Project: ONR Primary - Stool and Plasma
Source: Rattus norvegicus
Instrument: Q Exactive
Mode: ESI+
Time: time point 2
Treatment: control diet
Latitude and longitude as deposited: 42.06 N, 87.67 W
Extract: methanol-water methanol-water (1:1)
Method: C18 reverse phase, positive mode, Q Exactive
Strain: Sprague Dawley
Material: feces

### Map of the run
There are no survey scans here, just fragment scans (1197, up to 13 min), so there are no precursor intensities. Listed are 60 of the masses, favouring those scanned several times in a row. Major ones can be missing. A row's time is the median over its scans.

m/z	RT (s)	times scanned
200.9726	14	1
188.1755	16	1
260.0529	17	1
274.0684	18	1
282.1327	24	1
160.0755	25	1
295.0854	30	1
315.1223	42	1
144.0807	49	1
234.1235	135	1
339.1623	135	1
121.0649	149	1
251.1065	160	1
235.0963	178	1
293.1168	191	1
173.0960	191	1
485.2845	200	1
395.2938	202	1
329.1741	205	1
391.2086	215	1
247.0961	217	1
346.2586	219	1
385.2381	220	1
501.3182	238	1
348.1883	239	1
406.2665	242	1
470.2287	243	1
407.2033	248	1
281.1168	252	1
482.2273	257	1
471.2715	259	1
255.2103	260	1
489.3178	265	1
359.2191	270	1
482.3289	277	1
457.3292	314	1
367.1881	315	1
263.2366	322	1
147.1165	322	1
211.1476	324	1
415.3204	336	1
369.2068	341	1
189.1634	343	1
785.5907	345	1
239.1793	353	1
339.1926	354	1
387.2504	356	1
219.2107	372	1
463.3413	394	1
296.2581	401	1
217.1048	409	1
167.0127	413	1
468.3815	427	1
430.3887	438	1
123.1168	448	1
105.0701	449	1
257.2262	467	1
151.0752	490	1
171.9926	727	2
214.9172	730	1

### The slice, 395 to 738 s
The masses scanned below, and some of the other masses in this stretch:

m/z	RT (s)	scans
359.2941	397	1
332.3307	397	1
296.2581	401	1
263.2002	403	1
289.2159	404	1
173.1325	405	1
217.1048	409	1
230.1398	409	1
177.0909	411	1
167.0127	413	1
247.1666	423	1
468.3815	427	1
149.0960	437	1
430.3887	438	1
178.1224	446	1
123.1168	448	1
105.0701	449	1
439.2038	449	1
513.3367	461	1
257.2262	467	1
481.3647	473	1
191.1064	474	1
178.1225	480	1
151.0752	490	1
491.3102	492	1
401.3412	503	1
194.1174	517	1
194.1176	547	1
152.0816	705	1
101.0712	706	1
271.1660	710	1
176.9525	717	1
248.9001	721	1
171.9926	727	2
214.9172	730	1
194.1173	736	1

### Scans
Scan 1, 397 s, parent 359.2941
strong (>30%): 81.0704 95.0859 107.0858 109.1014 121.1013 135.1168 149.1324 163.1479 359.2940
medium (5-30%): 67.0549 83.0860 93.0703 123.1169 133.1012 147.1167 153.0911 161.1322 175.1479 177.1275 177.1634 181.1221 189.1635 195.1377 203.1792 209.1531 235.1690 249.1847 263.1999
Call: [M+H-H2O]+ of Lithocholic acid (C24H40O3); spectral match. CC(CCC(=O)O)C1CCC2C3CCC4CC(O)CCC4(C)C3CCC12C.
Assigned peaks:
67.0549 C5H7+
81.0704 C6H9+
83.0860 C6H11+
93.0703 C7H9+
95.0859 C7H11+
107.0858 C8H11+
109.1014 C8H13+
121.1013 C9H13+
123.1169 C9H15+
133.1012 C10H13+
135.1168 C10H15+
147.1167 C11H15+
149.1324 C11H17+
153.0911 C9H13O2+
161.1322 C12H17+
163.1479 C12H19+
175.1479 C13H19+
177.1275 C12H17O+
177.1634 C13H21+
181.1221 C11H17O2+
189.1635 C14H21+
195.1377 C12H19O2+
203.1792 C15H23+
209.1531 C13H21O2+
235.1690 C15H23O2+
249.1847 C16H25O2+
359.2940 C24H39O2+ precursor

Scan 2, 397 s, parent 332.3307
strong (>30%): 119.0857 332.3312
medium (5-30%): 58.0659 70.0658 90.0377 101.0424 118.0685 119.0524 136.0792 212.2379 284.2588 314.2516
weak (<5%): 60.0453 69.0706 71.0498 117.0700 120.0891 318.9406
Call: C23H42N+; most likely C23H42N as [M]+. No structure assigned. Class: Benzene and substituted derivatives.
Structure candidates for C23H42N [M]+, most likely first:
dodecyl-[(4-ethylphenyl)methyl]-dimethylazanium, CCCCCCCCCCCC[N+](C)(C)Cc1ccc(CC)cc1, p=0.45
CCCCCCCCCCCC[N+](C)(C)Cc1cc(C)cc(C)c1 (in silico), p=0.04
something else, p=0.51
Assigned peaks:
58.0659 C3H8N+
70.0658 C4H8N+
119.0857 C9H11+
212.2379 C14H30N+
332.3312 C23H42N+ precursor

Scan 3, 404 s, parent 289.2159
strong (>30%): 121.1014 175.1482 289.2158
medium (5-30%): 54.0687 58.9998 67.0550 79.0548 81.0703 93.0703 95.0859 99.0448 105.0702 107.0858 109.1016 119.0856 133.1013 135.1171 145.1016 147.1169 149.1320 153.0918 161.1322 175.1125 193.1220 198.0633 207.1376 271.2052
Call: Ion formula C19H29O2+; adduct and structure open.
Assigned peaks:
67.0550 C5H7+
79.0548 C6H7+
81.0703 C6H9+
93.0703 C7H9+
95.0859 C7H11+
99.0448 C5H7O2+
105.0702 C8H9+
107.0858 C8H11+
109.1016 C8H13+
119.0856 C9H11+
121.1014 C9H13+
133.1013 C10H13+
135.1171 C10H15+
145.1016 C11H13+
147.1169 C11H15+
149.1320 C11H17+
153.0918 C9H13O2+
161.1322 C12H17+
175.1125 C12H15O+
175.1482 C13H19+
193.1220 C12H17O2+
207.1376 C13H19O2+
271.2052 C19H27O+
289.2158 C19H29O2+ precursor

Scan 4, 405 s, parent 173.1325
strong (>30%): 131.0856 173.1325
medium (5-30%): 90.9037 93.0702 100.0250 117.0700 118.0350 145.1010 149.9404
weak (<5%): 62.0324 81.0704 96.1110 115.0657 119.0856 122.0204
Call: Ion formula C13H17+; adduct and structure open.
Structure candidates, most likely first:
2-(5,6,7,8-tetrahydronaphthalen-2-yl)propan-2-ol, CC(C)(O)c1ccc2c(c1)CCCC2 as [M+H-H2O]+, p=0.07
1,1,6-Trimethyl-1,2-dihydronaphthalene, Cc1ccc2c(c1)C=CCC2(C)C as [M+H]+, p=0.06
something else, p=0.87
Assigned peaks:
81.0704 C6H9+
93.0702 C7H9+
117.0700 C9H9+
119.0856 C9H11+
131.0856 C10H11+
145.1010 C11H13+
173.1325 C13H17+ precursor

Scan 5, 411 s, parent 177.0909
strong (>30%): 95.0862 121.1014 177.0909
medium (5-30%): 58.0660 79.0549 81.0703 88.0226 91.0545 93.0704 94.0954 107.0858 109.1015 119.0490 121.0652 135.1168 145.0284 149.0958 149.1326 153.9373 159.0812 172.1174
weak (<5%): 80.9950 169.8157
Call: Ion formula C11H13O2+; adduct and structure open.
Assigned peaks:
79.0549 C6H7+
81.0703 C6H9+
91.0545 C7H7+
93.0704 C7H9+
95.0862 C7H11+
107.0858 C8H11+
119.0490 C8H7O+
121.0652 C8H9O+
121.1014 C9H13+
149.0958 C10H13O+
159.0812 C11H11O+
177.0909 C11H13O2+ precursor

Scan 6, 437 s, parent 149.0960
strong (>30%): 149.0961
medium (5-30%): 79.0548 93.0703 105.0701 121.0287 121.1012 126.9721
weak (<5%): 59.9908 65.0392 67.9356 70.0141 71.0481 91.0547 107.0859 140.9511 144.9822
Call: Ion formula C10H13O+; adduct and structure open.
Assigned peaks:
65.0392 C5H5+
79.0548 C6H7+
91.0547 C7H7+
93.0703 C7H9+
105.0701 C8H9+
107.0859 C8H11+
121.1012 C9H13+
149.0961 C10H13O+ precursor

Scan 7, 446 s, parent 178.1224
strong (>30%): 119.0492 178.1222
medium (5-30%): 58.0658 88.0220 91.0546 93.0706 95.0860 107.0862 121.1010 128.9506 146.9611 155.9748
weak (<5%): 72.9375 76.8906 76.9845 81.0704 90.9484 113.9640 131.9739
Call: Ion formula C11H16NO+; adduct and structure open.
Structure candidates for C11H16NO [M]+, most likely first:
(2-formylphenyl)methyl-trimethylazanium, C[N+](C)(C)Cc1ccccc1C=O, p=0.28
trimethyl(phenacyl)azanium, C[N+](C)(C)CC(=O)c1ccccc1, p=0.17
(3-formylphenyl)methyl-trimethylazanium, C[N+](C)(C)Cc1cccc(C=O)c1, p=0.11
(4-formylphenyl)methyl-trimethylazanium, C[N+](C)(C)Cc1ccc(C=O)cc1, p=0.07
something else, p=0.37
Assigned peaks:
58.0658 C3H8N+
81.0704 C6H9+
91.0546 C7H7+
93.0706 C7H9+
95.0860 C7H11+
107.0862 C8H11+
119.0492 C8H7O+
121.1010 C9H13+
178.1222 C11H16NO+ precursor

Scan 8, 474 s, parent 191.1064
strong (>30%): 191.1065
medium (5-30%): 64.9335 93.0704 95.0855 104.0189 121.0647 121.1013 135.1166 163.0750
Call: Ion formula C12H15O2+; adduct and structure open.
Assigned peaks:
93.0704 C7H9+
95.0855 C7H11+
121.0647 C8H9O+
121.1013 C9H13+
135.1166 C10H15+
163.0750 C10H11O2+
191.1065 C12H15O2+ precursor

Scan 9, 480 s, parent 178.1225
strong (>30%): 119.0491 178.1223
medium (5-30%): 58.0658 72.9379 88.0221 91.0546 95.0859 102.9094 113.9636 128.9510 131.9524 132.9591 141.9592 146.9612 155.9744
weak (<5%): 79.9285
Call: Ion formula C11H16NO+; adduct and structure open.
Structure candidates for C11H16NO [M]+, most likely first:
(2-formylphenyl)methyl-trimethylazanium, C[N+](C)(C)Cc1ccccc1C=O, p=0.28
trimethyl(phenacyl)azanium, C[N+](C)(C)CC(=O)c1ccccc1, p=0.17
(3-formylphenyl)methyl-trimethylazanium, C[N+](C)(C)Cc1cccc(C=O)c1, p=0.11
(4-formylphenyl)methyl-trimethylazanium, C[N+](C)(C)Cc1ccc(C=O)cc1, p=0.07
something else, p=0.37
Assigned peaks:
58.0658 C3H8N+
91.0546 C7H7+
95.0859 C7H11+
119.0491 C8H7O+
178.1223 C11H16NO+ precursor

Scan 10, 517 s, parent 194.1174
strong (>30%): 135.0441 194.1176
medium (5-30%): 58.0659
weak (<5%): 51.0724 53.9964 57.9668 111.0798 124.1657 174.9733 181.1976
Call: C11H16NO2+; most likely C11H15NO2 as [M+H]+. No structure assigned.
Structure candidates for C11H15NO2 [M+H]+, most likely first:
1,3-Benzodioxolylbutanamine, CCC(N)Cc1ccc2c(c1)OCO2, p=0.17
3-[[ethyl(methyl)amino]methyl]benzoic acid, CCN(C)Cc1cccc(C(=O)O)c1, p=0.03
CNC(C)Cc1cccc(C(=O)O)c1 (in silico), p=0.03
something else, p=0.77
Assigned peaks:
58.0659 C3H8N+
111.0798 C7H11O+
135.0441 C8H7O2+
194.1176 C11H16NO2+ precursor

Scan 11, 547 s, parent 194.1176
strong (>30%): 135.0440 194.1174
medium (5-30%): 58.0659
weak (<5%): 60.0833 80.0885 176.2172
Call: C11H16NO2+; most likely C11H15NO2 as [M+H]+. No structure assigned.
Structure candidates for C11H15NO2 [M+H]+, most likely first:
1,3-Benzodioxolylbutanamine, CCC(N)Cc1ccc2c(c1)OCO2, p=0.09
CNC(C)Cc1cccc(C(=O)O)c1 (in silico), p=0.06
2-phenyl-2-(propan-2-ylamino)acetic acid, CC(C)NC(C(=O)O)c1ccccc1, p=0.04
something else, p=0.81
Assigned peaks:
58.0659 C3H8N+
135.0440 C8H7O2+
194.1174 C11H16NO2+ precursor

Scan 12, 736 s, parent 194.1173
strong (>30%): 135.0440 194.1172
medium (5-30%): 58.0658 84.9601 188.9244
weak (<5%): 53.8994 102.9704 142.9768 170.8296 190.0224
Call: Ion formula C11H16NO2+; adduct and structure open.
Structure candidates for C11H16NO2 [M]+, most likely first:
(4-carboxyphenyl)methyl-trimethylazanium, C[N+](C)(C)Cc1ccc(C(=O)O)cc1, p=0.40
(3-carboxyphenyl)methyl-trimethylazanium, C[N+](C)(C)Cc1cccc(C(=O)O)c1, p=0.05
something else, p=0.55
Assigned peaks:
58.0658 C3H8N+
135.0440 C8H7O2+
194.1172 C11H16NO2+ precursor

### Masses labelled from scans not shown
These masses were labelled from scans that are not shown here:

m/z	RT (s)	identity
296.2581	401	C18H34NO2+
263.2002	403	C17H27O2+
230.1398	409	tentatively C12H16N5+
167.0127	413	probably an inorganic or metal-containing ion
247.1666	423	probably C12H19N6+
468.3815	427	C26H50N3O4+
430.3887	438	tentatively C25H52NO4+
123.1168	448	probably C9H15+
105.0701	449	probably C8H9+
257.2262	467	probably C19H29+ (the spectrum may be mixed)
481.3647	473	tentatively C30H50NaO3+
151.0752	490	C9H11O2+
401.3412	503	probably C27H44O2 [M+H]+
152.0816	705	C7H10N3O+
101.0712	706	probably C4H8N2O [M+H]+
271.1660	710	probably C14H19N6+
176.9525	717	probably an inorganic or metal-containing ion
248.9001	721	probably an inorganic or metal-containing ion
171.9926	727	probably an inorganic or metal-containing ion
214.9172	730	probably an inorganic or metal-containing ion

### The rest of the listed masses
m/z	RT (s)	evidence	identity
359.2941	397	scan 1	putatively Lithocholic acid, C24H40O3 [M+H-H2O]+
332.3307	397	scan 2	probably C23H42N [M]+
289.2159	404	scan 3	C19H29O2+
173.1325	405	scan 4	C13H17+
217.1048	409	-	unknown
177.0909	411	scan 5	C11H13O2+
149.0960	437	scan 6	C10H13O+
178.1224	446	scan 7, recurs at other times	C11H16NO+ (perhaps background, or a peak's tail)
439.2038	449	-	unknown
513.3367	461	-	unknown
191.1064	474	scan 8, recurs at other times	C12H15O2+ (perhaps background, or a peak's tail)
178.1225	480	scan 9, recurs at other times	C11H16NO+ (perhaps background, or a peak's tail)
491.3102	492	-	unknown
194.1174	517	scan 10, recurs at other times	probably C11H15NO2 [M+H]+ (perhaps background, or a peak's tail)
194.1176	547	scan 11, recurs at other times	probably C11H15NO2 [M+H]+ (perhaps background, or a peak's tail)
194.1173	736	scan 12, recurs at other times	C11H16NO2+ (perhaps background, or a peak's tail)